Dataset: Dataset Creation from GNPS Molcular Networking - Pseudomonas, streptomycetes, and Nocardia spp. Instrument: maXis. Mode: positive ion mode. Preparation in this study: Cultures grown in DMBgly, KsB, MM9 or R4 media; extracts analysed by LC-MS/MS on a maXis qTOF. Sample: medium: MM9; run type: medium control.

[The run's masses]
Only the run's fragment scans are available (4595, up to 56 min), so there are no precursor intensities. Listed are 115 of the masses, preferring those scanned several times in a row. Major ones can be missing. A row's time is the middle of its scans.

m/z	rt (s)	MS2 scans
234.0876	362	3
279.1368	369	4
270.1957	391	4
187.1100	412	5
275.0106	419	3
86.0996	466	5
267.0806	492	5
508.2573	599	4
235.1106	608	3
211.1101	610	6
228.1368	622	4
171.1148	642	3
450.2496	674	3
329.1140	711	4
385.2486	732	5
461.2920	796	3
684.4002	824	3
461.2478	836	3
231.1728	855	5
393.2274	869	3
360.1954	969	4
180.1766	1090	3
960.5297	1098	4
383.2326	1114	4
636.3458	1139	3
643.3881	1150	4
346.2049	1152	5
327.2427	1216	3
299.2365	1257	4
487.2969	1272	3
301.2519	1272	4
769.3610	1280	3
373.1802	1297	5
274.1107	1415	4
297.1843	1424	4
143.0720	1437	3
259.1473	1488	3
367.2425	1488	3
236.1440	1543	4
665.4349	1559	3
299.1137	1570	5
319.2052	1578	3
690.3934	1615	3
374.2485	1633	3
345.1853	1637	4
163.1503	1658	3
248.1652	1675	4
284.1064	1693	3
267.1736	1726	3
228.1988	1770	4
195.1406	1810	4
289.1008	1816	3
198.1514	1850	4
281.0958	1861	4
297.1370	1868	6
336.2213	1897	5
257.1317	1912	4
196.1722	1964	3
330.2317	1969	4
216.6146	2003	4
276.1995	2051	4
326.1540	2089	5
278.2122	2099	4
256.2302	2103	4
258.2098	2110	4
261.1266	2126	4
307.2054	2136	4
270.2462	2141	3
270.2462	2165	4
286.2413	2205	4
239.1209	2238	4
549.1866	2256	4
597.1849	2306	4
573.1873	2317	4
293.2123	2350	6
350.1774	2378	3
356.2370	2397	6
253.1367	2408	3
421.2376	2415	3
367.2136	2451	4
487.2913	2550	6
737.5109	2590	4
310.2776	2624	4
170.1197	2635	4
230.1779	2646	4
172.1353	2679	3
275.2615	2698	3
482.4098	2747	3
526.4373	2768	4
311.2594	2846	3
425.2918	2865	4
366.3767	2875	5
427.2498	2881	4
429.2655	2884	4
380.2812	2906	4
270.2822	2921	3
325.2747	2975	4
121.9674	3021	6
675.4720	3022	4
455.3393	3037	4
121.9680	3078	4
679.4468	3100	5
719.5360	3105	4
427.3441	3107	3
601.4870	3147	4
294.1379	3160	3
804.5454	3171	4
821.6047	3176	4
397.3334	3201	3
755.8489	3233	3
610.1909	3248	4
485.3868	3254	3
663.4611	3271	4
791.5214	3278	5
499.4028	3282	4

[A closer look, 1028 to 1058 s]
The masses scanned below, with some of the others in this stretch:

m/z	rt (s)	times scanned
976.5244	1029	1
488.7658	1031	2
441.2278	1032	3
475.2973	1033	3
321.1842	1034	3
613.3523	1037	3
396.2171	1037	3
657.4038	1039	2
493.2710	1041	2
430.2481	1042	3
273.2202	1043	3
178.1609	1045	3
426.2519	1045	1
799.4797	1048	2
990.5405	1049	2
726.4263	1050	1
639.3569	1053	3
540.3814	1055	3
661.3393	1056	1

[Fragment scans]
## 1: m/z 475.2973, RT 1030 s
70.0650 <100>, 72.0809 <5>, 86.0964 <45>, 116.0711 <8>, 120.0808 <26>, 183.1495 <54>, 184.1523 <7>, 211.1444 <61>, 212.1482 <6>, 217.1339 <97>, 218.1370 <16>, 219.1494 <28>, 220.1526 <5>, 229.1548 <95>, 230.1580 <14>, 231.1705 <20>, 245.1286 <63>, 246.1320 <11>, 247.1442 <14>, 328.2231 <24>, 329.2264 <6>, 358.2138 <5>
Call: Fragments: 245.1286 C14H17N2O2+, 229.1548 C11H21N2O3+, 217.1339 C13H17N2O+, 211.1444 C11H19N2O2+, 183.1495 C10H19N2O+, 70.0650 C4H8N+. C25H39N4O5+; most likely C25H38N4O5 as [M+H]+. No structure assigned. (p = 0.95). Class: Polypeptides.
Candidates for C25H38N4O5 [M+H]+, with the chance of each:
  CCC(C)C(NC(=O)C1CCCN1C(=O)C(N)Cc1ccccc1)C(=O)NC(C(=O)O)C(C)C: 8%
  CC(C)CC(NC(=O)C1CCCN1C(=O)C(N)Cc1ccccc1)C(=O)NC(C(=O)O)C(C)C (in silico): 7%
  not listed: 85%

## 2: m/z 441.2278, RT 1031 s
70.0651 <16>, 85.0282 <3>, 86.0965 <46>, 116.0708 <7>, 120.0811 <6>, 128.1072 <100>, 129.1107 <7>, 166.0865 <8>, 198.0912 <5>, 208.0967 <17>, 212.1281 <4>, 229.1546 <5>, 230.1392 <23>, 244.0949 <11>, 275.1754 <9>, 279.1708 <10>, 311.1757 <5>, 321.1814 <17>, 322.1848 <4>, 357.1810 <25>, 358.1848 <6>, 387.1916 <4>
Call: Assigned ions: 128.1072 C7H14NO+, 86.0965 C5H12N+. C21H33N2O8+; most likely C21H32N2O8 as [M+H]+. No structure assigned. (p = 0.87). Class: Carboxylic acids and derivatives.
Candidates for C21H32N2O8 [M+H]+, with the chance of each:
  CC(C)CC(NC1OC(CO)C(O)C(O)C1O)C(=O)NC(Cc1ccccc1)C(=O)O (in silico): 11%
  not listed: 89%

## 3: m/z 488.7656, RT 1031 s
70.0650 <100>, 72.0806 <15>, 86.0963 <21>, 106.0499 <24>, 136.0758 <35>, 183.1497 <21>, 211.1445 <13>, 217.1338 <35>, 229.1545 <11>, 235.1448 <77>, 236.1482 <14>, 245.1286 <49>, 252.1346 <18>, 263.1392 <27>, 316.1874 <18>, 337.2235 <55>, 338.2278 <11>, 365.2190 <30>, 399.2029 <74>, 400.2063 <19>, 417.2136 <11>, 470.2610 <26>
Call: Fragments with one fitting formula: 136.0758 C8H10NO+, 106.0499 C3H8NO3+, 86.0963 C5H12N+, 72.0806 C4H10N+, 70.0650 C4H8N+. Commonly read as 136.0758 (tyrosine immonium), 86.0963 (leucine or isoleucine immonium), 70.0650 (proline immonium), though other structures fit.

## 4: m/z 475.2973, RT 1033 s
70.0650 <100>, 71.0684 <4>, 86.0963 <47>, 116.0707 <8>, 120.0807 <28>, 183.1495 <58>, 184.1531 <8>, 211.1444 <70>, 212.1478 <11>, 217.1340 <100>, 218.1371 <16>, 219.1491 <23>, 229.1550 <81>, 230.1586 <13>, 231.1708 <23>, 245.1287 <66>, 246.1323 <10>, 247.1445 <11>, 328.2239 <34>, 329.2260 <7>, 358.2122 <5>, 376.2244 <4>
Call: Assigned product ions: 229.1550 C11H21N2O3+, 217.1340 C13H17N2O+, 211.1444 C11H19N2O2+, 70.0650 C4H8N+. C25H39N4O5+; most likely C25H38N4O5 as [M+H]+. No structure assigned. (p = 0.95). Class: Polypeptides.
Candidates for C25H38N4O5 [M+H]+, with the chance of each:
  CCC(C)C(NC(=O)C1CCCN1C(=O)C(N)Cc1ccccc1)C(=O)NC(C(=O)O)C(C)C: 8%
  CC(C)CC(NC(=O)C1CCCN1C(=O)C(N)Cc1ccccc1)C(=O)NC(C(=O)O)C(C)C (in silico): 7%
  not listed: 85%

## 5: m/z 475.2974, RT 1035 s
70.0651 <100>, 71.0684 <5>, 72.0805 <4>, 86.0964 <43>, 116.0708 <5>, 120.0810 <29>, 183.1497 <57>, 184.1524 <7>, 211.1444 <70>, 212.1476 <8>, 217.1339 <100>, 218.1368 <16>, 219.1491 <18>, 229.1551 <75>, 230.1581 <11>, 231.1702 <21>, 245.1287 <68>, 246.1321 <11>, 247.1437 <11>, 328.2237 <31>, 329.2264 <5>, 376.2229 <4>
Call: Peaks explained: 217.1339 C13H17N2O+, 70.0651 C4H8N+. C25H39N4O5+; most likely C25H38N4O5 as [M+H]+. No structure assigned. (p = 0.95).
Candidates for C25H38N4O5 [M+H]+, with the chance of each:
  CCC(C)C(NC(=O)C1CCCN1C(=O)C(N)Cc1ccccc1)C(=O)NC(C(=O)O)C(C)C: 8%
  CC(C)CC(NC(=O)C1CCCN1C(=O)C(N)Cc1ccccc1)C(=O)NC(C(=O)O)C(C)C (in silico): 7%
  not listed: 85%

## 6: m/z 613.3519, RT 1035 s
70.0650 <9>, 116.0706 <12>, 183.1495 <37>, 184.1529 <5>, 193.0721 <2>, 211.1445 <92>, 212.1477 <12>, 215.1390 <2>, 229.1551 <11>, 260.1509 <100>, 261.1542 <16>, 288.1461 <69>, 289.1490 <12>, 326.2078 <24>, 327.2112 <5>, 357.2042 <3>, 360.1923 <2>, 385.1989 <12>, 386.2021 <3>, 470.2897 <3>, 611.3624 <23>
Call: Fragments with one fitting formula: 116.0706 C5H10NO2+, 70.0650 C4H8N+.

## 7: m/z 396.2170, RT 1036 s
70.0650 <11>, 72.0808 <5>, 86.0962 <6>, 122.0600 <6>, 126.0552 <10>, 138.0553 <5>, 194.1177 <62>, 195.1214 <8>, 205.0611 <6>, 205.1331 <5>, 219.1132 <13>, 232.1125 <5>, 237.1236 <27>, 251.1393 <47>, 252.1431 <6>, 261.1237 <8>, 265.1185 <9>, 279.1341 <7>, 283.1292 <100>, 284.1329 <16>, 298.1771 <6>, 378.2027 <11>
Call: Assigned ions: 283.1292 C13H19N2O5+, 194.1177 C11H16NO2+. C19H30N3O6+; most likely C19H29N3O6 as [M+H]+. No structure assigned. (p = 0.75)

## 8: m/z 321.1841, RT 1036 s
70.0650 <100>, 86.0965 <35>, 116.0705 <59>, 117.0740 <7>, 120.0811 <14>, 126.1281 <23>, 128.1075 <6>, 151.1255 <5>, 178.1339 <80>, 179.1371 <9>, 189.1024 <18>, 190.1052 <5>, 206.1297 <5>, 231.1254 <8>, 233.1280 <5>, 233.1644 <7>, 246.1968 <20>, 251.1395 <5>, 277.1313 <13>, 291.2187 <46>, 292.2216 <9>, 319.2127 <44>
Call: Fragments with one fitting formula: 126.1281 C8H16N+, 120.0811 C8H10N+, 116.0705 C5H10NO2+, 86.0965 C5H12N+, 70.0650 C4H8N+. Commonly read as 86.0965 (leucine or isoleucine immonium), 70.0650 (proline immonium), though other structures fit.

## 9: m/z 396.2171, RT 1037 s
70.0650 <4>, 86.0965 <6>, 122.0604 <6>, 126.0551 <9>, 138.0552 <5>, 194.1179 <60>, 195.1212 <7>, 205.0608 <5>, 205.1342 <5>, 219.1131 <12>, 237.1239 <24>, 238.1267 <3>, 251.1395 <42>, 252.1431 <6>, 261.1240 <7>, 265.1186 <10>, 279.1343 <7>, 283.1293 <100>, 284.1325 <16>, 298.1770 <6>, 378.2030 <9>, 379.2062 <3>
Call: Fragments: 283.1293 C13H19N2O5+, 251.1395 C13H19N2O3+, 237.1239 C12H17N2O3+, 194.1179 C11H16NO2+. C19H30N3O6+; most likely C19H29N3O6 as [M+H]+. No structure assigned. (p = 0.75)

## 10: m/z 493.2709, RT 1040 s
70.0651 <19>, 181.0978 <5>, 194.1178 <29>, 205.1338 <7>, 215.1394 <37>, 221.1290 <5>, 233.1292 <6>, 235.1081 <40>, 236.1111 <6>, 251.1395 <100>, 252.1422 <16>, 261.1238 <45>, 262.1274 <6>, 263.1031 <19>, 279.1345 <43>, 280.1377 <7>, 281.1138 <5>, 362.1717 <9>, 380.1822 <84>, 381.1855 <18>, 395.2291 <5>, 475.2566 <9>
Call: Peaks explained: 380.1822 C18H26N3O6+, 261.1238 C14H17N2O3+, 251.1395 C13H19N2O3+. C24H37N4O7+; most likely C24H36N4O7 as [M+H]+. No structure assigned. (p = 0.88)

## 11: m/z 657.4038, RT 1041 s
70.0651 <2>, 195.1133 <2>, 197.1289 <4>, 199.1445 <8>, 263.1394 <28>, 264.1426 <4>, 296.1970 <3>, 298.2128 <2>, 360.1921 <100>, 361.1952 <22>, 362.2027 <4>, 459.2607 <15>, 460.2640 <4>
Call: Fragment formulas: 459.2607 C24H35N4O5+, 360.1921 C19H26N3O4+, 263.1394 C14H19N2O3+, 199.1445 C10H19N2O2+. [M+H]+ of C34H52N6O7; probably CC(C)C(N)C(=O)NC(C(=O)NC(C(=O)N1CCCC1C(=O)N1CCCC1C(=O)NC(Cc1ccccc1)C(=O)O)C(C)C)C(C)C or a near isomer. (p = 0.72) Class: Polypeptides.

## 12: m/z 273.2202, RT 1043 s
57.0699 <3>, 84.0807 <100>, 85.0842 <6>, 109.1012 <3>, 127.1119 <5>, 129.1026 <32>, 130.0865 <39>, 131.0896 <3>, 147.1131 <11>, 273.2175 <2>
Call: [M+H]+ of C14H28N2O3; best candidate, uncertain: Lys-C8:0, CCCCCCCC(=O)NC(CCCCN)C(=O)O. (p = 0.50). Class: Carboxylic acids and derivatives.
Candidates for C14H28N2O3 [M+H]+, with the chance of each:
  Lys-C8:0, CCCCCCCC(=O)NC(CCCCN)C(=O)O: 50%
  N(6)-(Octanoyl)lysine, CCCCCCCC(=O)NCCCCC(N)C(=O)O: 10%
  not listed: 40%

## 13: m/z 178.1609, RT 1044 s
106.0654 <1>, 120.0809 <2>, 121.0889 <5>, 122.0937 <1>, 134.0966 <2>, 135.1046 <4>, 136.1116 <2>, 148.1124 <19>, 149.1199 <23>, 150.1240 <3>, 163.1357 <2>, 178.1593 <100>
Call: C12H20N+; most likely C12H19N as [M+H]+. No structure assigned. (p = 0.91)

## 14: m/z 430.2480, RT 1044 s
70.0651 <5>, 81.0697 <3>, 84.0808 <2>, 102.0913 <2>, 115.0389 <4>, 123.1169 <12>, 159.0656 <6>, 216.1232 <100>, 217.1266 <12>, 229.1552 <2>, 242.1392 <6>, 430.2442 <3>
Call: Assigned product ions: 242.1392 C12H20NO4+, 216.1232 C10H18NO4+, 159.0656 C7H11O4+, 123.1169 C9H15+, 115.0389 C5H7O3+, 70.0651 C4H8N+. [M+H]+ of C21H35NO8, probably COC(=O)CCC(=O)OCCN1C(C)(C)CC(OC(=O)CCC(=O)OC)CC1(C)C. (p = 0.78). Class: Carboxylic acids and derivatives.
Candidates for C21H35NO8 [M+H]+, with the chance of each:
  COC(=O)CCC(=O)OCCN1C(C)(C)CC(OC(=O)CCC(=O)OC)CC1(C)C: 78%
  not listed: 22%

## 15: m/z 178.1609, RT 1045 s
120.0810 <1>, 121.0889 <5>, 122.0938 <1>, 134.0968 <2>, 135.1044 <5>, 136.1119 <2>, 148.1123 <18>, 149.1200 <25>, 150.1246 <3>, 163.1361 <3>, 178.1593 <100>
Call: Fragment formulas: 148.1123 C10H14N+, 136.1119 C9H14N+, 134.0968 C9H12N+, 120.0810 C8H10N+. C12H20N+; most likely C12H19N as [M+H]+. No structure assigned. (p = 0.92)

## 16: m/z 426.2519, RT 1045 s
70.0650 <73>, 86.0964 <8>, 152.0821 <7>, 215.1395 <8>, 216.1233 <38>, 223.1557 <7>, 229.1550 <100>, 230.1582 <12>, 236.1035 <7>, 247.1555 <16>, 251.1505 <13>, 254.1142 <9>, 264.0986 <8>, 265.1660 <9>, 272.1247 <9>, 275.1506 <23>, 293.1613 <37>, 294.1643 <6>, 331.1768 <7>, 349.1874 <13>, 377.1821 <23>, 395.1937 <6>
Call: Fragments with one fitting formula: 152.0821 C7H10N3O+, 86.0964 C5H12N+, 70.0650 C4H8N+. Commonly read as 70.0650 (proline immonium), though other structures fit.

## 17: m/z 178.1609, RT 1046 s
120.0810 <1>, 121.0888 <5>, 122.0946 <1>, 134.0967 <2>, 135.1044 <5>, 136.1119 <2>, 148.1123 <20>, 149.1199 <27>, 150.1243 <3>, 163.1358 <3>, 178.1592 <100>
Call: C12H20N+; most likely C12H19N as [M+H]+. No structure assigned. (p = 0.92)

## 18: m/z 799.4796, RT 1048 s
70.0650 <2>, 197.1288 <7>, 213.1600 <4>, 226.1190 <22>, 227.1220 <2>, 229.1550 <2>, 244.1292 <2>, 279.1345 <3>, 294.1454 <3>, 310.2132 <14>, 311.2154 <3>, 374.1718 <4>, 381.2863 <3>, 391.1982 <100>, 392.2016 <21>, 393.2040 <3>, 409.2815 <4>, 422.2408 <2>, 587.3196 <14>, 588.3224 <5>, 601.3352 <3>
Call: Assigned ions: 587.3196 C29H43N6O7+, 226.1190 C10H16N3O3+. C40H63N8O9+; most likely C40H62N8O9 as [M+H]+. No structure assigned. (p = 0.86)

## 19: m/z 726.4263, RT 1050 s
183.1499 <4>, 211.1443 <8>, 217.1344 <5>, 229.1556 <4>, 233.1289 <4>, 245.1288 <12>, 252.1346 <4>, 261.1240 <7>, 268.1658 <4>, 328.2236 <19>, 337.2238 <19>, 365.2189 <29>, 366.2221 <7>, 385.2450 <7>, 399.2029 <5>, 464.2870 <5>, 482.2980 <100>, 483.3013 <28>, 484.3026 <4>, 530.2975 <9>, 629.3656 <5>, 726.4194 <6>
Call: C37H56N7O8+; most likely C37H55N7O8 as [M+H]+. No structure assigned. (p = 0.87).
Candidates for C37H55N7O8 [M+H]+, with the chance of each:
  CCC(C)C(NC(=O)C1CCCN1C(=O)CNC(=O)C1CCCN1C(=O)C(Cc1ccccc1)NC(=O)C1CCCN1)C(=O)NC(C(=O)O)C(C)C (in silico): 6%
  CC(C)CC(NC(=O)C1CCCN1C(=O)CNC(=O)C1CCCN1C(=O)C(Cc1ccccc1)NC(=O)C1CCCN1)C(=O)NC(C(=O)O)C(C)C (in silico): 4%
  not listed: 90%

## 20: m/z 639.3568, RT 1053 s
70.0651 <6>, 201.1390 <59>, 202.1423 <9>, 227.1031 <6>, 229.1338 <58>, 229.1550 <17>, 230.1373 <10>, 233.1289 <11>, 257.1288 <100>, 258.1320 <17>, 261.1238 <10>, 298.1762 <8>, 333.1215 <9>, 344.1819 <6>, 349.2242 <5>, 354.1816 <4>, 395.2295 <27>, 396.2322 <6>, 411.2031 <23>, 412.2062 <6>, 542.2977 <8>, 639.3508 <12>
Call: Fragments: 411.2031 C22H27N4O4+, 395.2295 C19H31N4O5+, 257.1288 C15H17N2O2+, 229.1550 C11H21N2O3+, 229.1338 C14H17N2O+, 201.1390 C13H17N2+. C33H47N6O7+; most likely C33H46N6O7 as [M+H]+. No structure assigned. (p = 0.78)

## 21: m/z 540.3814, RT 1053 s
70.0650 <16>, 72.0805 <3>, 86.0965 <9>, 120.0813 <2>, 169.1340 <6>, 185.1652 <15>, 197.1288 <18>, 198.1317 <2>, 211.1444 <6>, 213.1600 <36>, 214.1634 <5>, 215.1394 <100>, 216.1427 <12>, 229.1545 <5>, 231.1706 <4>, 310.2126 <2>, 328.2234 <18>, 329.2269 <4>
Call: Fragment formulas: 215.1394 C10H19N2O3+, 213.1600 C11H21N2O2+. C27H50N5O6+; most likely C27H49N5O6 as [M+H]+. No structure assigned. (p = 0.96)

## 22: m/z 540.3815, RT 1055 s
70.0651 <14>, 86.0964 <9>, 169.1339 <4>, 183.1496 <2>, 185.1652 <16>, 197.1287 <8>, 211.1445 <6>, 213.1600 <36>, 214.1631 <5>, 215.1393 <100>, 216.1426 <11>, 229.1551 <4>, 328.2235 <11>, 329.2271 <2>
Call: Fragment formulas: 328.2235 C16H30N3O4+, 215.1393 C10H19N2O3+, 213.1600 C11H21N2O2+, 185.1652 C10H21N2O+, 86.0964 C5H12N+, 70.0651 C4H8N+. C27H50N5O6+; most likely C27H49N5O6 as [M+H]+. No structure assigned. (p = 0.96) Class: Polypeptides.

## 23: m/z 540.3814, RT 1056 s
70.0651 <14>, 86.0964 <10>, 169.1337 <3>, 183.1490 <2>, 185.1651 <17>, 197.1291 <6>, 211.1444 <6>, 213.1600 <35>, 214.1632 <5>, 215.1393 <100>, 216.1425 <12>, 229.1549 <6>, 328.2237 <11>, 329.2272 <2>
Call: Assigned product ions: 328.2237 C16H30N3O4+, 215.1393 C10H19N2O3+, 213.1600 C11H21N2O2+, 185.1651 C10H21N2O+, 86.0964 C5H12N+, 70.0651 C4H8N+. C27H50N5O6+; most likely C27H49N5O6 as [M+H]+. No structure assigned. (p = 0.97) Class: Polypeptides.

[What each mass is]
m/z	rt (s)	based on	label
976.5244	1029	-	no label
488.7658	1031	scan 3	no label
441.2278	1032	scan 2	probably C21H32N2O8 [M+H]+
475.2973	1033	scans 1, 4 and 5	probably C25H38N4O5 [M+H]+
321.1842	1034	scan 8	no label
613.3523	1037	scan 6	no label
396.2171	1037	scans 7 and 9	probably C19H29N3O6 [M+H]+
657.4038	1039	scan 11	likely CC(C)C(N)C(=O)NC(C(=O)NC(C(=O)N1CCCC1C(=O)N1CCCC1C(=O)NC(Cc1ccccc1)C(=O)O)C(C)C)C(C)C or an isomer, C34H52N6O7 [M+H]+
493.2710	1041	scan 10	probably C24H36N4O7 [M+H]+
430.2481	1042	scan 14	likely COC(=O)CCC(=O)OCCN1C(C)(C)CC(OC(=O)CCC(=O)OC)CC1(C)C, C21H35NO8 [M+H]+, usually a lab contaminant
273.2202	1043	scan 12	tentatively Lys-C8:0, C14H28N2O3 [M+H]+
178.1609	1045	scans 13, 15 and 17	probably C12H19N [M+H]+
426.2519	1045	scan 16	no label
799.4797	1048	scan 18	probably C40H62N8O9 [M+H]+
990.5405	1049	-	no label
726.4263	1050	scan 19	probably C37H55N7O8 [M+H]+
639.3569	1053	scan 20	probably C33H46N6O7 [M+H]+
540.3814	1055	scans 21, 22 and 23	probably C27H49N5O6 [M+H]+
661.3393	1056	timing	probably [M+Na]+ of the molecule that gives 639.3569 (C33H46N6O7)

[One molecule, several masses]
- At 1053 s, 2 masses probably come from one molecule, C33H46N6O7: 639.3569 [M+H]+ and 661.3393 [M+Na]+.